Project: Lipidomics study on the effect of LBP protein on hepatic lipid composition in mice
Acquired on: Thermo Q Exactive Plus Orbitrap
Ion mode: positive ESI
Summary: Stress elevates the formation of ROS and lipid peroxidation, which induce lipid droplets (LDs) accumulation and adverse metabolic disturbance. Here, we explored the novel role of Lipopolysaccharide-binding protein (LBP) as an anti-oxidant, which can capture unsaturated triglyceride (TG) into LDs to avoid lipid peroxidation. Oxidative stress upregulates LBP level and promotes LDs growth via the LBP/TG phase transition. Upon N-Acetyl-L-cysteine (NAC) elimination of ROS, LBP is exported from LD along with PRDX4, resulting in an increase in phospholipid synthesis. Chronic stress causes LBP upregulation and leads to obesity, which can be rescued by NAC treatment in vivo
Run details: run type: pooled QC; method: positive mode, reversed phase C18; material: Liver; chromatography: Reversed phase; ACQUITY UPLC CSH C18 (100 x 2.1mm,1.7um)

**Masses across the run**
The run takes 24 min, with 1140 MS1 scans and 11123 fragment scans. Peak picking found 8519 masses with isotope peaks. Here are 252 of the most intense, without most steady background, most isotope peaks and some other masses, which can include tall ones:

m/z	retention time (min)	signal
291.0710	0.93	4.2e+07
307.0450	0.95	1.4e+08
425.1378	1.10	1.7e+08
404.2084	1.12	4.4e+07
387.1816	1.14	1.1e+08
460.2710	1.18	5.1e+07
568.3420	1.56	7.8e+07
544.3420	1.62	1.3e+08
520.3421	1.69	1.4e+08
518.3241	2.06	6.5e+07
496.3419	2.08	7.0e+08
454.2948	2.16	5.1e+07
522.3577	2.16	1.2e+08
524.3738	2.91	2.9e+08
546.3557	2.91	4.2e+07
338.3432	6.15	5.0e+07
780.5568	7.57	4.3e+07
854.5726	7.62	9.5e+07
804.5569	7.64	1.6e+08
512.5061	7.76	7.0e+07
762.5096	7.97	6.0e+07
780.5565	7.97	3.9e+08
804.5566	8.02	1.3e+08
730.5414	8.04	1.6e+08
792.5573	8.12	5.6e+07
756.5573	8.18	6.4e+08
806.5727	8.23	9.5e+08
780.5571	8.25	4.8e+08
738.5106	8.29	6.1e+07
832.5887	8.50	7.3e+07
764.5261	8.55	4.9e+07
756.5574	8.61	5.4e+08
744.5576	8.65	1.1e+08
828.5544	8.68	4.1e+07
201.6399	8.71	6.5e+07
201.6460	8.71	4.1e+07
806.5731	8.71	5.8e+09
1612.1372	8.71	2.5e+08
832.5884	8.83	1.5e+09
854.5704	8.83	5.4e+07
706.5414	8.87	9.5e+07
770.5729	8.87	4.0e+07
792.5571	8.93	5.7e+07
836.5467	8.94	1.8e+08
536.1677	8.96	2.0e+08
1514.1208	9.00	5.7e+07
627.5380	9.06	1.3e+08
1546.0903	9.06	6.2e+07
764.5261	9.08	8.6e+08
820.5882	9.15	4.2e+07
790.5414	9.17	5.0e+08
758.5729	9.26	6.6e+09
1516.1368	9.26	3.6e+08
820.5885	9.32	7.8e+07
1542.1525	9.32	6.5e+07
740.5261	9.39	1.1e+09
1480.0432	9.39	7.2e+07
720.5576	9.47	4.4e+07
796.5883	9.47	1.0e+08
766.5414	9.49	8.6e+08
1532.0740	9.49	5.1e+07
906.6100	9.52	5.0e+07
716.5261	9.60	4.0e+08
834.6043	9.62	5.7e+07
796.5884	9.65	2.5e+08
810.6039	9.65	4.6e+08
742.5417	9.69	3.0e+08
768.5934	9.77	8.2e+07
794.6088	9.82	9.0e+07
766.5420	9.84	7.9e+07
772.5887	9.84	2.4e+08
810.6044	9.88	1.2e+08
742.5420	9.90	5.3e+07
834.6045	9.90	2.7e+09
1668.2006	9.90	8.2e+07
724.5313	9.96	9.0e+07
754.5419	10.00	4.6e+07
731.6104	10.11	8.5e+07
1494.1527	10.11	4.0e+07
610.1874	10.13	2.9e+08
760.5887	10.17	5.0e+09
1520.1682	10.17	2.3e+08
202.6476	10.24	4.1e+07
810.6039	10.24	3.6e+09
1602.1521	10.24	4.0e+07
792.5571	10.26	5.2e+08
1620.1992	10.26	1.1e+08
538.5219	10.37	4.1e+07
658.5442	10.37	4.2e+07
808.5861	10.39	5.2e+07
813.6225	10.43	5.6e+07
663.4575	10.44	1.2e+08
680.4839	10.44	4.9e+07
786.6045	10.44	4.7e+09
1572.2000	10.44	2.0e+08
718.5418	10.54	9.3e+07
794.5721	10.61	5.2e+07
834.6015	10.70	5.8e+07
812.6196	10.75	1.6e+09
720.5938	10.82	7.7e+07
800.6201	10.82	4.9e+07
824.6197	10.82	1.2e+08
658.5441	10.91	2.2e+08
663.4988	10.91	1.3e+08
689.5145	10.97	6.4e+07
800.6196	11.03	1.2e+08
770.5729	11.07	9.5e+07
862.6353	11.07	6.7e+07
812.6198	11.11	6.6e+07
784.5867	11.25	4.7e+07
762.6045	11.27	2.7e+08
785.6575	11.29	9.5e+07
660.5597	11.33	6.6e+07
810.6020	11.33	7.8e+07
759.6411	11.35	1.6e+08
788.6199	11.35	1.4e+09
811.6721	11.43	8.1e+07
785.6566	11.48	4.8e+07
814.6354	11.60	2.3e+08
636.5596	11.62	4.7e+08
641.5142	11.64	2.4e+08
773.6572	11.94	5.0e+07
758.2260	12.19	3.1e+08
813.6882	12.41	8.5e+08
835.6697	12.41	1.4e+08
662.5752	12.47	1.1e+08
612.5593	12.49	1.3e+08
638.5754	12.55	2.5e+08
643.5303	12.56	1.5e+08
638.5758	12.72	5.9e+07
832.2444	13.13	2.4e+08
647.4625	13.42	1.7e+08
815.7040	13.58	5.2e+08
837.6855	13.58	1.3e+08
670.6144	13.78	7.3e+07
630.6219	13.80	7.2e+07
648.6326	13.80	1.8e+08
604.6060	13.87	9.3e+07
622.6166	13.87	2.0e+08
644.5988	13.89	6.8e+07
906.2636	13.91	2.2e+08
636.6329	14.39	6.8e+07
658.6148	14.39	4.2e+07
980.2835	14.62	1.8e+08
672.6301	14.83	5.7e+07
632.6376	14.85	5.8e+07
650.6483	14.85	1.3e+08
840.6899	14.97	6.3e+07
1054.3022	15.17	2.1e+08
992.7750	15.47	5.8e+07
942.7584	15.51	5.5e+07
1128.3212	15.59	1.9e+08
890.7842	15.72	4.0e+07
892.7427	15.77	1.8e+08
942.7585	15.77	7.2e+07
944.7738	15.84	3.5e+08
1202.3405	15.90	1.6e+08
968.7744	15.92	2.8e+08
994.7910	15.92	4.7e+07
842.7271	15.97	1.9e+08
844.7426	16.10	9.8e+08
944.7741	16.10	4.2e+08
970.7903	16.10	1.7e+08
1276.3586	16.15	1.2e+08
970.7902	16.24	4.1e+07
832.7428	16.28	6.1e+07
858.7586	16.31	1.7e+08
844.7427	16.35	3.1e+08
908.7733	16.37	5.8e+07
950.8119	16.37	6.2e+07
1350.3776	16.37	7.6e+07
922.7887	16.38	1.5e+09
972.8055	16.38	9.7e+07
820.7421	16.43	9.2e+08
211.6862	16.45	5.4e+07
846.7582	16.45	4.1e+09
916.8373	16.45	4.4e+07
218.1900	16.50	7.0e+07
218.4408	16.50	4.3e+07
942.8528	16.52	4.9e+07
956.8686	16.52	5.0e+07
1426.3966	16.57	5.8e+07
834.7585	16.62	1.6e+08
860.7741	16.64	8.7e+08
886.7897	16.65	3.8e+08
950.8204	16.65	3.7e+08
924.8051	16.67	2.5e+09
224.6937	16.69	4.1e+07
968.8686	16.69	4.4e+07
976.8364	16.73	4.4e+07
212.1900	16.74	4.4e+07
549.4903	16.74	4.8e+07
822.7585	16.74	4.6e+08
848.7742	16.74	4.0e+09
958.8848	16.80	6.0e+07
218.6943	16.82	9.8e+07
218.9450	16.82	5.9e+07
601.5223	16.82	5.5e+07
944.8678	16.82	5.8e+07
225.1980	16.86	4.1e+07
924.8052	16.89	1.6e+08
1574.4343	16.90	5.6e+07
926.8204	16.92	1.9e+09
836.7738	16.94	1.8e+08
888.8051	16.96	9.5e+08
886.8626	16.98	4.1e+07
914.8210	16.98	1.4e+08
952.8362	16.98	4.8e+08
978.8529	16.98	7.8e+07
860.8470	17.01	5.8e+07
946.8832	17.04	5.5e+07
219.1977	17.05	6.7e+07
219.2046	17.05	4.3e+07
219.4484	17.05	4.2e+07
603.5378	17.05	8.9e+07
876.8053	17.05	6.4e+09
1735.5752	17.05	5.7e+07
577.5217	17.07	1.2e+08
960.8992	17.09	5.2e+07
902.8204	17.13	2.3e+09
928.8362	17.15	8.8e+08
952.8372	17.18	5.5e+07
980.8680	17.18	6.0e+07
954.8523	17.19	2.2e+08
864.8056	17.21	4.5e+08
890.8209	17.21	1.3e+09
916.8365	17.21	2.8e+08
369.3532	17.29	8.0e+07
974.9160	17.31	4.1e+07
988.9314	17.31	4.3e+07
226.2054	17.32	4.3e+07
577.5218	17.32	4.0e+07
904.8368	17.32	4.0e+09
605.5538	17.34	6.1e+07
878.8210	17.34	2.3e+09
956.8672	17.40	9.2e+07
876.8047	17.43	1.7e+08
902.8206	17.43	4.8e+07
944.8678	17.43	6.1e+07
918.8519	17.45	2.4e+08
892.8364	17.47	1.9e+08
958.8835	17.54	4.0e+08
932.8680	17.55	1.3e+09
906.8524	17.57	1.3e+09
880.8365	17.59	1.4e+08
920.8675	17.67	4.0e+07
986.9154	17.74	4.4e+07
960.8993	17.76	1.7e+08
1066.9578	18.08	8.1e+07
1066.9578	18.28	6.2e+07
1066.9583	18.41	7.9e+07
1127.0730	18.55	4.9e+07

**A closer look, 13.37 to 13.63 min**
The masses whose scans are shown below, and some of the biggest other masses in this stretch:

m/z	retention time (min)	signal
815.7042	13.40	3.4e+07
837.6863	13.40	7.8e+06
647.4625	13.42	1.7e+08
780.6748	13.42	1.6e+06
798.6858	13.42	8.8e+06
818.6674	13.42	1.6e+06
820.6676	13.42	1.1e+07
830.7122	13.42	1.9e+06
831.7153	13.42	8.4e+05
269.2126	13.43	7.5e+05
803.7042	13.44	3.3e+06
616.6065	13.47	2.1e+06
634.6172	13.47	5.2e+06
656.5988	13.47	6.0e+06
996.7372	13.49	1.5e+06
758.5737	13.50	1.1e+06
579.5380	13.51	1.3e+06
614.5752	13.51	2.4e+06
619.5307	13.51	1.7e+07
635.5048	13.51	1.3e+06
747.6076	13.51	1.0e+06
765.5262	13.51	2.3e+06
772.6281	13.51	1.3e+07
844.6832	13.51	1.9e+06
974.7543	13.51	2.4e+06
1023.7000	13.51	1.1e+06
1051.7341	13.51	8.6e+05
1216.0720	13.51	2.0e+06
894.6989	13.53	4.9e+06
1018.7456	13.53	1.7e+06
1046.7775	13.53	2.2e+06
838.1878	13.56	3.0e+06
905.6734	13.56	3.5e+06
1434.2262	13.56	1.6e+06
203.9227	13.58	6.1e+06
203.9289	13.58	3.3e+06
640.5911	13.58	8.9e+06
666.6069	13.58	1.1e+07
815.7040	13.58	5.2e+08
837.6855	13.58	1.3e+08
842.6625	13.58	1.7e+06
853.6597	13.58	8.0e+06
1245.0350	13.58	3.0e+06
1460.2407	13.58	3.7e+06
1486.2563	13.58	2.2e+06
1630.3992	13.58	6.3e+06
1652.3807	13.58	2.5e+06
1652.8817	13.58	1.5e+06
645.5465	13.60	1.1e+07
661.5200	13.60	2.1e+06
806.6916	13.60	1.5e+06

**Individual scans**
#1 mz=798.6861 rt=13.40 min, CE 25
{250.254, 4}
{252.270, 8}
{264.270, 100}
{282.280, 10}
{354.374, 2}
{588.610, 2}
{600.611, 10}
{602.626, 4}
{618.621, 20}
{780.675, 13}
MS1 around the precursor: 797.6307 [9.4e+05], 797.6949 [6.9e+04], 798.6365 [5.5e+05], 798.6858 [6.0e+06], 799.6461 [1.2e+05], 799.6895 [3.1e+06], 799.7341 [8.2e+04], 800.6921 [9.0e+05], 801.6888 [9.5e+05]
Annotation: The fragments point to hexosylceramide: HexCer 18:1;O2/23:0, C47H91NO8, [M+H]+.
Peaks: m/z 780.675 C47H90NO7+ | m/z 618.621 C41H80NO2+ | m/z 600.611 C41H78NO+

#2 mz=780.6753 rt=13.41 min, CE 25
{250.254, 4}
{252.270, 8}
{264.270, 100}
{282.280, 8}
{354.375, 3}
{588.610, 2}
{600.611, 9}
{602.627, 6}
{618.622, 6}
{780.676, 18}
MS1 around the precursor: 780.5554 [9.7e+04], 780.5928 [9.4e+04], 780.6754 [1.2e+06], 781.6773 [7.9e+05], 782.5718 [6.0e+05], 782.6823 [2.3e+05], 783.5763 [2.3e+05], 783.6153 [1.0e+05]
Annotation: Appears at about the same time as scan 1, and the two masses fit one molecule, C47H91NO8, as [M+H]+ there and [M+H-H2O]+ here. That would make the ion C47H90NO7+.

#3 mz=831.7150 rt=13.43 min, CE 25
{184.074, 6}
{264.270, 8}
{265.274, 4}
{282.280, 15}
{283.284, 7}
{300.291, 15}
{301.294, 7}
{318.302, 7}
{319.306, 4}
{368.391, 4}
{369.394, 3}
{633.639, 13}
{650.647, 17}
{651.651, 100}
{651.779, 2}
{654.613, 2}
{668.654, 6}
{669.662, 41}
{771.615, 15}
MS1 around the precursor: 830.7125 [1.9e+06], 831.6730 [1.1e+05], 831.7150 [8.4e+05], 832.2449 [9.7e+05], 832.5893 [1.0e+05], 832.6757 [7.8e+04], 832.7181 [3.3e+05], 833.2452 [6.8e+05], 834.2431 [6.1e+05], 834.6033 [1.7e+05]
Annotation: [M+H]+ of HexCer 42:0;O3, C48H95NO9. The selected precursor is its M+1 isotope peak. (p = 0.92)

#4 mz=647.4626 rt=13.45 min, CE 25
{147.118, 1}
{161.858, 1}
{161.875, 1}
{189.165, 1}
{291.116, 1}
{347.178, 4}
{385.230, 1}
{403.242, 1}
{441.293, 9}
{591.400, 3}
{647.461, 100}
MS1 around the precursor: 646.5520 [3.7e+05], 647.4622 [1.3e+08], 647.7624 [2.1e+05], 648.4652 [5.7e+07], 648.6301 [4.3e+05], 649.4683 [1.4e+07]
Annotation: Ion formula C42H64O3P+; adduct and structure open.

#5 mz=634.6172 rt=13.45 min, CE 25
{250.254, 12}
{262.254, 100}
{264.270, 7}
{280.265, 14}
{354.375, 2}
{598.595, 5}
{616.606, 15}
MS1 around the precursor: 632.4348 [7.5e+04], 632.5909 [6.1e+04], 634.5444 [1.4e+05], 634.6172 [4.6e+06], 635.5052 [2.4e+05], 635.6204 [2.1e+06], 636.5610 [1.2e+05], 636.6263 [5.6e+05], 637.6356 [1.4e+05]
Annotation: Ion formula C41H80NO3+; adduct and structure open.

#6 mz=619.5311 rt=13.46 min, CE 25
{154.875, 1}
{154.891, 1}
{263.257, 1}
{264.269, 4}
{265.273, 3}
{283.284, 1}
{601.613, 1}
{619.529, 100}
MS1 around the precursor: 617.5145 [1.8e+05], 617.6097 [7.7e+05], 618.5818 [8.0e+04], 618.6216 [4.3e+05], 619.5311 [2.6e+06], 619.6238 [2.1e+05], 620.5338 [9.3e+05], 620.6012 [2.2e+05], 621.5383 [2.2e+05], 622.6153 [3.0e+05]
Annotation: Ion formula C37H72NaO5+; adduct and structure open. A better scan would help confirm this.

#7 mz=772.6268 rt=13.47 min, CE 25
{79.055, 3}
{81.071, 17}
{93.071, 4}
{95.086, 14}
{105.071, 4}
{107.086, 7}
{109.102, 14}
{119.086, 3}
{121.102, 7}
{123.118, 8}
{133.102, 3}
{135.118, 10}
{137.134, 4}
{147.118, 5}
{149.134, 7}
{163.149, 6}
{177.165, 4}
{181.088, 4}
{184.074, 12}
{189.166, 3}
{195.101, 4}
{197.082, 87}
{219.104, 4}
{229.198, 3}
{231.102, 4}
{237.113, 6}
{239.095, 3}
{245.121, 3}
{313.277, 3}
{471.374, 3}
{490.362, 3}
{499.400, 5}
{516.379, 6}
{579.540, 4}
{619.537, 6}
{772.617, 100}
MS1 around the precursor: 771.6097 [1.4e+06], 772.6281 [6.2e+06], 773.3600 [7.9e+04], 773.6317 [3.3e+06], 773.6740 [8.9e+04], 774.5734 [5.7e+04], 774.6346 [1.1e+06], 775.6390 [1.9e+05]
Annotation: Best ion formula, uncertain: C51H82NO4+. (p = 0.69).
Peaks: m/z 579.540 C37H71O4+ | m/z 219.104 C13H15O3+ | m/z 197.082 C10H13O4+ | m/z 181.088 C10H13O3+ | m/z 177.165 C13H21+ | m/z 163.149 C12H19+ | m/z 149.134 C11H17+ | m/z 147.118 C11H15+ | m/z 137.134 C10H17+ | m/z 135.118 C10H15+ | m/z 123.118 C9H15+ | m/z 121.102 C9H13+ | m/z 109.102 C8H13+ | m/z 107.086 C8H11+ | m/z 105.071 C8H9+ | m/z 95.086 C7H11+ | m/z 93.071 C7H9+ | m/z 81.071 C6H9+
Ranked candidates for C51H78O4 [M+NH4]+: C=CCC(C)=CCCC(C)=CCCC(C)=CCCC(C)=CCCC(C)=CCCC(C)=CCCC(C)=CCCC(C)=CCc1c(C)c(O)c(OC)c(OC)c1O (in silico): 17% | something else: 83%

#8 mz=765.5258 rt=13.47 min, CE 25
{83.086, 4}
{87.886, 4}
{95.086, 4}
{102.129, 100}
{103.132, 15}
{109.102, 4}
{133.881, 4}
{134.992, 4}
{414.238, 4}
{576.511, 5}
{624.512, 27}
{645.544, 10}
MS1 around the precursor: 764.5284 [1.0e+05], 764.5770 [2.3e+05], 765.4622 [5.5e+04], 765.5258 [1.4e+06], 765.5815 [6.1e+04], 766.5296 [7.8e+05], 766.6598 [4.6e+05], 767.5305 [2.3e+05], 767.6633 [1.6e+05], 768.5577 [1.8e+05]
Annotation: A weak lead: PE 38:6, C43H74NO8P, [M+H]+. The selected precursor is its M+1 isotope peak. (p = 0.67)

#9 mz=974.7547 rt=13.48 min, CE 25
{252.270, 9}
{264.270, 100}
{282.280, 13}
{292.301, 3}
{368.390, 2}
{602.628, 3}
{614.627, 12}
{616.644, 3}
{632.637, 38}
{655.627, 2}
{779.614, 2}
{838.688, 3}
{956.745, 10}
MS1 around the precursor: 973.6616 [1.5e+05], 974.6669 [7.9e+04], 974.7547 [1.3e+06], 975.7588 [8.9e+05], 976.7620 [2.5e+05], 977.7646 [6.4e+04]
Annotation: Hex2Cer 18:1;O2/24:0, C54H103NO13, [M+H]+ (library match). Double-bond positions are not determined.
Peaks: m/z 956.745 C54H102NO12+ | m/z 602.628 C41H80NO+ | m/z 252.270 C17H34N+

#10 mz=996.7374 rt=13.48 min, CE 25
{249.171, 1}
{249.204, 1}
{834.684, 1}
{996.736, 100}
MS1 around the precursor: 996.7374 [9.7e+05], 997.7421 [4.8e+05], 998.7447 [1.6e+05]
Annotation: Appears at about the same time as scan 9, and together they fit one molecule, C54H103NO13, as [M+H]+ there and [M+Na]+ here. So this ion is probably C54H103NNaO13+.
Peaks: m/z 996.736 C54H103NNaO13+ precursor | m/z 834.684 C48H93NNaO8+ | m/z 249.171 C12H25O5+

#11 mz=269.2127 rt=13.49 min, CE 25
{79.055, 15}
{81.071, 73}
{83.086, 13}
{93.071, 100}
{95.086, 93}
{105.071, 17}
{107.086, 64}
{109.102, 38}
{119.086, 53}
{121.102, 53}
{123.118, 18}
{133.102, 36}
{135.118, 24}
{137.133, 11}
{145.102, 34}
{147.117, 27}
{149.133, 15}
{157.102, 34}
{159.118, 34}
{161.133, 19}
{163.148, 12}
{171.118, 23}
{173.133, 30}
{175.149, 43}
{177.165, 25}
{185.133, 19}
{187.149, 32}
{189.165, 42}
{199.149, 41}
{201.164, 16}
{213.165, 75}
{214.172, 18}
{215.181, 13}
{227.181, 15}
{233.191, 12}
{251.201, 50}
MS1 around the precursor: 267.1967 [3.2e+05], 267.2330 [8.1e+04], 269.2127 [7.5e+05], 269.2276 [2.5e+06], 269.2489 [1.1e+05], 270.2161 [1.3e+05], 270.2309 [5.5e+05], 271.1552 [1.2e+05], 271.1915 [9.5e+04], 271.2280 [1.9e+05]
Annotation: Best ion formula, uncertain: C16H29O3+. (p = 0.79) The spectrum may be mixed.
Peaks: m/z 215.181 C16H23+ | m/z 199.149 C15H19+ | m/z 189.165 C14H21+ | m/z 187.149 C14H19+ | m/z 185.133 C14H17+ | m/z 177.165 C13H21+ | m/z 175.149 C13H19+ | m/z 173.133 C13H17+ | m/z 171.118 C13H15+ | m/z 149.133 C11H17+ | m/z 147.117 C11H15+ | m/z 145.102 C11H13+ | m/z 137.133 C10H17+ | m/z 135.118 C10H15+ | m/z 133.102 C10H13+ | m/z 123.118 C9H15+ | m/z 121.102 C9H13+ | m/z 119.086 C9H11+ | m/z 109.102 C8H13+ | m/z 107.086 C8H11+ | m/z 105.071 C8H9+ | m/z 95.086 C7H11+ | m/z 93.071 C7H9+ | m/z 83.086 C6H11+ | m/z 81.071 C6H9+ | m/z 79.055 C6H7+

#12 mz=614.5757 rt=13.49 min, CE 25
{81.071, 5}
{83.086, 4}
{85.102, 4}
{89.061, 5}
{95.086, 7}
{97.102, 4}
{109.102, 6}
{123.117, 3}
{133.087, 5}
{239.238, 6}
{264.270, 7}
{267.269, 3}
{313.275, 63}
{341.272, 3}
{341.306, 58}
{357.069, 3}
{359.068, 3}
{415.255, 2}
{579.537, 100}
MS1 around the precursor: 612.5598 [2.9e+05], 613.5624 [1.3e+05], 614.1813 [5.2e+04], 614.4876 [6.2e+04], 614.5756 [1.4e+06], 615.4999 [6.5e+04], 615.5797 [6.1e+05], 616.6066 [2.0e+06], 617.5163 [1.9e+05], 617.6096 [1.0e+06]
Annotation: Elutes with scan 6, and together they fit one molecule, C37H72O5, as [M+Na]+ there and [M+NH4]+ here. Lipid: DG 16:0_18:0 (C37H72O5, [M+NH4]+).
Peaks: m/z 239.238 C16H31O+ | m/z 109.102 C8H13+ | m/z 97.102 C7H13+ | m/z 95.086 C7H11+ | m/z 83.086 C6H11+ | m/z 81.071 C6H9+

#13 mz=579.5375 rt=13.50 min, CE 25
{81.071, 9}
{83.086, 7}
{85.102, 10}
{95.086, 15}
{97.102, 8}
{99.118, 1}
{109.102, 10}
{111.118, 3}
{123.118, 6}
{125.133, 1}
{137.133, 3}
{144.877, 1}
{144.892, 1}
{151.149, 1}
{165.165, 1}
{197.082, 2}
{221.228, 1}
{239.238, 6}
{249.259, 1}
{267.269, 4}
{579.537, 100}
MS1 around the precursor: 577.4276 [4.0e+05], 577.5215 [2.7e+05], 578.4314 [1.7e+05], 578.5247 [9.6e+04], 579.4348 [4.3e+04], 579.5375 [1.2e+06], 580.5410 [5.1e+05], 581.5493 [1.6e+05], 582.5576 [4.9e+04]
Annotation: Appears at about the same time as scan 12, and the two masses fit one molecule, C37H72O5, as [M+NH4]+ there and [M+H-H2O]+ here. So this ion is probably C37H71O4+.
Peaks: m/z 579.537 C37H71O4+ precursor | m/z 221.228 C16H29+ | m/z 165.165 C12H21+ | m/z 151.149 C11H19+ | m/z 137.133 C10H17+ | m/z 125.133 C9H17+ | m/z 123.118 C9H15+ | m/z 111.118 C8H15+ | m/z 109.102 C8H13+ | m/z 99.118 C7H15+ | m/z 97.102 C7H13+ | m/z 95.086 C7H11+ | m/z 85.102 C6H13+ | m/z 83.086 C6H11+ | m/z 81.071 C6H9+

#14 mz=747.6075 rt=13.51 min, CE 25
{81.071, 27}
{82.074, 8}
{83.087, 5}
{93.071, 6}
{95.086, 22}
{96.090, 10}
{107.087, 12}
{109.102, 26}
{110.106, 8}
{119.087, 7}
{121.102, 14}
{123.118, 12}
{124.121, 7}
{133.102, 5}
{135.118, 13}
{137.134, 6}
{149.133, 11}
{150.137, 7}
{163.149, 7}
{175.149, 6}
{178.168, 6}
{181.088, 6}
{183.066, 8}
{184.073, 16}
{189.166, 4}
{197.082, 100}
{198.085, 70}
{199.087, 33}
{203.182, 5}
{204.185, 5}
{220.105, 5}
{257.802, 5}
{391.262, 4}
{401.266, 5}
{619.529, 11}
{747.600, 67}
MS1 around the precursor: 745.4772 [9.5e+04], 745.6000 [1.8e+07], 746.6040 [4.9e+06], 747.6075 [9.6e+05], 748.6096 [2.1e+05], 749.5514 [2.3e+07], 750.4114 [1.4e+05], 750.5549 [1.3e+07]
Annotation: Small ions: 163.149 C12H19+, 149.133 C11H17+, 137.134 C10H17+, 135.118 C10H15+, 133.102 C10H13+, 123.118 C9H15+, 121.102 C9H13+, 119.087 C9H11+, 109.102 C8H13+, 107.087 C8H11+, 95.086 C7H11+, 93.071 C7H9+, 83.087 C6H11+, 81.071 C6H9+. Formula: undetermined. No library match.

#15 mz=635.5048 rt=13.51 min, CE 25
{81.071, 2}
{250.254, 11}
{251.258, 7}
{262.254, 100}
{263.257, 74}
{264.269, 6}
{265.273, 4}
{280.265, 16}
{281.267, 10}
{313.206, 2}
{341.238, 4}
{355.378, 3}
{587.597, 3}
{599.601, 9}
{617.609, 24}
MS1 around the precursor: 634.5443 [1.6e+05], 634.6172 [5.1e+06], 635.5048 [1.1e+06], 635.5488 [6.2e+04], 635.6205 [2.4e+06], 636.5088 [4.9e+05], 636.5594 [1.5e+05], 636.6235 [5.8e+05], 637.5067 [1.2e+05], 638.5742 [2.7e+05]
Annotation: Comes out with scan 12, and the two masses fit one molecule, C37H72O5, as [M+NH4]+ there and [M+K]+ here. So this ion is probably C37H72KO5+.

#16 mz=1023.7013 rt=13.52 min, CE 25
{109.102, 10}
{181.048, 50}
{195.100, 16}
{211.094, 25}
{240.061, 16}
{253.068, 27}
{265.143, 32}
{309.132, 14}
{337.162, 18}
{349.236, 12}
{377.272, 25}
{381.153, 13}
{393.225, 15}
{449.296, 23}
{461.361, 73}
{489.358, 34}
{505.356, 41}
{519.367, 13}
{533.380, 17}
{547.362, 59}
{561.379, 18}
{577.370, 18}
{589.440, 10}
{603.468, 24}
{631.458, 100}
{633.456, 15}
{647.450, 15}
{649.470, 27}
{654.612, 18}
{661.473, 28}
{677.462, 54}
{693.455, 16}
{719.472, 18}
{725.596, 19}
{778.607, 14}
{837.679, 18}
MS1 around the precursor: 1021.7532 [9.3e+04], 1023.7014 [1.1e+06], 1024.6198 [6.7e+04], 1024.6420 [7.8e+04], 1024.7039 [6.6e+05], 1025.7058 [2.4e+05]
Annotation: Small ions: 109.102 C8H13+. Formula: undetermined. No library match.

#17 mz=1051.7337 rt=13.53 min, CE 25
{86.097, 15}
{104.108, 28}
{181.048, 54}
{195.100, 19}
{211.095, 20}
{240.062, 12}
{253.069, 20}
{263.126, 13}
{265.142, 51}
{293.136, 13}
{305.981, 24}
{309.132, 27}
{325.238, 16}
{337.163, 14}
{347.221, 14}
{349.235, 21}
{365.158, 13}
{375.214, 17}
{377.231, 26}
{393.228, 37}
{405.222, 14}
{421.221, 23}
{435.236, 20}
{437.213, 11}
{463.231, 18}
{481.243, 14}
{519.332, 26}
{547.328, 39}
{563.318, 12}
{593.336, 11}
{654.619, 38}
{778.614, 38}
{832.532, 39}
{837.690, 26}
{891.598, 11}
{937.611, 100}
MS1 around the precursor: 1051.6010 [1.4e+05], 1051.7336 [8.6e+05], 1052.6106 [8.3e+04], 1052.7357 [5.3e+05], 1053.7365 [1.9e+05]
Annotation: Small ions: 104.108 C5H14NO+, 86.097 C5H12N+. Often a marker: 104.108 (choline); isomers are possible. Formula: undetermined. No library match.

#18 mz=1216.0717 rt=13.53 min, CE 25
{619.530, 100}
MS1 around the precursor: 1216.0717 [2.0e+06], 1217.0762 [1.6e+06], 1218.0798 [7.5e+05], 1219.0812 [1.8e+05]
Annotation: Elutes with scan 12, and the two masses fit one molecule, C37H72O5, as [M+NH4]+ there and [2M+Na]+ here. So this ion is probably C74H144NaO10+.

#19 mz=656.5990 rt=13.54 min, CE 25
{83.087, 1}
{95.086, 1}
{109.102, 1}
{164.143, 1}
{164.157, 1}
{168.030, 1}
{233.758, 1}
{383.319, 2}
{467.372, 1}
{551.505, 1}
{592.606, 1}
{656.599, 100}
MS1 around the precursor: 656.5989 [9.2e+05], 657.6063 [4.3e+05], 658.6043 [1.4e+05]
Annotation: Appears at about the same time as scan 5, and together they fit one molecule, C41H79NO3, as [M+H]+ there and [M+Na]+ here. [M+Na]+ of Cer 41:2;O2, C41H79NO3. This ion alone may not settle the call. (p = 0.90).
Peaks: m/z 656.599 C41H79NNaO3+ precursor | m/z 592.606 C39H78NO2+ | m/z 164.143 C9H19NNa+ | m/z 109.102 C8H13+ | m/z 95.086 C7H11+ | m/z 83.087 C6H11+

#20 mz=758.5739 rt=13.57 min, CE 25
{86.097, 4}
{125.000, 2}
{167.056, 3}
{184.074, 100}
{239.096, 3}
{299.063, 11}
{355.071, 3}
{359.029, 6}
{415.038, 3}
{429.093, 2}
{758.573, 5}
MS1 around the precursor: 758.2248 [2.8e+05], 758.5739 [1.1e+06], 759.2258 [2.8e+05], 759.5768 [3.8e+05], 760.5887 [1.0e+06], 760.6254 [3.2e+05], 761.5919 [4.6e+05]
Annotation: Level 3: PC 34:2 | C42H80NO8P | [M+H]+. Only the total of carbons and double bonds is known.
Peaks: m/z 758.573 C42H81NO8P+ precursor | m/z 184.074 C5H15NO4P+ | m/z 86.097 C5H12N+

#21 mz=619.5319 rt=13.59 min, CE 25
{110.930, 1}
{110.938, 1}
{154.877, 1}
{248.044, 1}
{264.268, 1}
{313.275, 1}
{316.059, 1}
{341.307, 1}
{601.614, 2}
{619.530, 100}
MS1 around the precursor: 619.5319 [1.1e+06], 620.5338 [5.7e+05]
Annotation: Comes out with scan 12, and the two masses fit one molecule, C37H72O5, as [M+NH4]+ there and [M+Na]+ here. That would make the ion C37H72NaO5+.

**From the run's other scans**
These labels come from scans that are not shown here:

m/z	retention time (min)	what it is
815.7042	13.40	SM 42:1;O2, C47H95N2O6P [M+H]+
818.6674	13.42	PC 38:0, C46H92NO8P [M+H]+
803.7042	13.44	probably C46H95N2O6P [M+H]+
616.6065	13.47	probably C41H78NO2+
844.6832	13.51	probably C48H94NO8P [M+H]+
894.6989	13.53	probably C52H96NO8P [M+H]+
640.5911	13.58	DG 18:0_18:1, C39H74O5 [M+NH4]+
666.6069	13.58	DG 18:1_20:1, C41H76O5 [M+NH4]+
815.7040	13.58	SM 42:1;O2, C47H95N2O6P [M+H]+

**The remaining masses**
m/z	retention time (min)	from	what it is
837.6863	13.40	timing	probably [M+Na]+ of the molecule that gives 815.7042 (SM 42:1;O2)
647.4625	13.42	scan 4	probably C42H64O3P+
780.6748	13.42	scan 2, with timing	probably [M+H-H2O]+ of the molecule that gives 798.6858 (HexCer 18:1;O2/23:0)
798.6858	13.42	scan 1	HexCer 18:1;O2/23:0, C47H91NO8 [M+H]+
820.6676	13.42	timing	probably [M+Na]+ of the molecule that gives 798.6858 (HexCer 18:1;O2/23:0)
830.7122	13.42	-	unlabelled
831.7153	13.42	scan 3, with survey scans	probably an isotope peak of 830.7122
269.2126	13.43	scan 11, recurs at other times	tentatively C16H29O3+ (the spectrum may be mixed) (perhaps background, or a peak's tail)
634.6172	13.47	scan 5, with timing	probably [M+H]+ of the molecule that gives 656.5988 (likely Cer 41:2;O2)
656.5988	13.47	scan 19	likely Cer 41:2;O2, C41H79NO3 [M+Na]+
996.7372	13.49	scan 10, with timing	probably [M+Na]+ of the molecule that gives 974.7543 (putatively Hex2Cer 18:1;O2/24:0)
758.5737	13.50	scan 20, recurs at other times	PC 34:2, C42H80NO8P [M+H]+ (perhaps background, or a peak's tail)
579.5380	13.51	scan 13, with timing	probably [M+H-H2O]+ of the molecule that gives 614.5752 (DG 16:0_18:0)
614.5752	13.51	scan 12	DG 16:0_18:0, C37H72O5 [M+NH4]+
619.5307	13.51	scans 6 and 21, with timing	probably [M+Na]+ of the molecule that gives 614.5752 (DG 16:0_18:0)
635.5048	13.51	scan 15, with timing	probably [M+K]+ of the molecule that gives 614.5752 (DG 16:0_18:0)
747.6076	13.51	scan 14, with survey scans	probably an isotope peak of 744.5965
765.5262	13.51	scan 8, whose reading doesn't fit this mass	unlabelled
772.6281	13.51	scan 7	tentatively C51H82NO4+
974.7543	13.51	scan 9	putatively Hex2Cer 18:1;O2/24:0, C54H103NO13 [M+H]+
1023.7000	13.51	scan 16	unlabelled
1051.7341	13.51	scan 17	unlabelled
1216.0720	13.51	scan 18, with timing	probably [2M+Na]+ of the molecule that gives 614.5752 (DG 16:0_18:0)
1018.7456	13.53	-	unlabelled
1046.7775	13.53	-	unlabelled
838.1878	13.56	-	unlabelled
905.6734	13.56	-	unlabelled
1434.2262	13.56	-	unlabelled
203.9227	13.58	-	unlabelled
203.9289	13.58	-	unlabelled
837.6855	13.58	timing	probably [M+Na]+ of the molecule that gives 815.7040 (SM 42:1;O2)
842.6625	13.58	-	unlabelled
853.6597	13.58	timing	probably [M+K]+ of the molecule that gives 815.7040 (SM 42:1;O2)
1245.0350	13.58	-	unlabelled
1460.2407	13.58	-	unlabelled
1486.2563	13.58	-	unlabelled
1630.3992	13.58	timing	probably [2M+H]+ of the molecule that gives 815.7040 (SM 42:1;O2)
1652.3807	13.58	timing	probably [2M+Na]+ of the molecule that gives 815.7040 (SM 42:1;O2)
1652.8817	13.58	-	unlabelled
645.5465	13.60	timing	probably [M+Na]+ of the molecule that gives 640.5911 (DG 18:0_18:1)
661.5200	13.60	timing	probably [M+K]+ of the molecule that gives 640.5911 (DG 18:0_18:1)
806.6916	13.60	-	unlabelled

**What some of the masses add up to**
- At 13.40 min, 2 masses probably come from one molecule, SM 42:1;O2 (C47H95N2O6P): 815.7042 [M+H]+ and 837.6863 [M+Na]+.
- At 13.42 min, 3 masses probably come from one molecule, HexCer 18:1;O2/23:0 (C47H91NO8): 798.6858 [M+H]+, 820.6676 [M+Na]+ and 780.6748 [M+H-H2O]+.
- At 13.47 min, 2 masses probably come from one molecule, likely Cer 41:2;O2 (C41H79NO3): 656.5988 [M+Na]+ and 634.6172 [M+H]+.
- At 13.51 min, 5 masses probably come from one molecule, DG 16:0_18:0 (C37H72O5): 614.5752 [M+NH4]+, 619.5307 [M+Na]+, 635.5048 [M+K]+, 579.5380 [M+H-H2O]+ and 1216.0720 [2M+Na]+.
- At 13.51 min, 2 masses probably come from one molecule, putatively Hex2Cer 18:1;O2/24:0 (C54H103NO13): 974.7543 [M+H]+ and 996.7372 [M+Na]+.
- At 13.58 min, 5 masses probably come from one molecule, SM 42:1;O2 (C47H95N2O6P): 815.7040 [M+H]+, 837.6855 [M+Na]+, 853.6597 [M+K]+, 1630.3992 [2M+H]+ and 1652.3807 [2M+Na]+.
- At 13.58 min, 3 masses probably come from one molecule, DG 18:0_18:1 (C39H74O5): 640.5911 [M+NH4]+, 645.5465 [M+Na]+ and 661.5200 [M+K]+.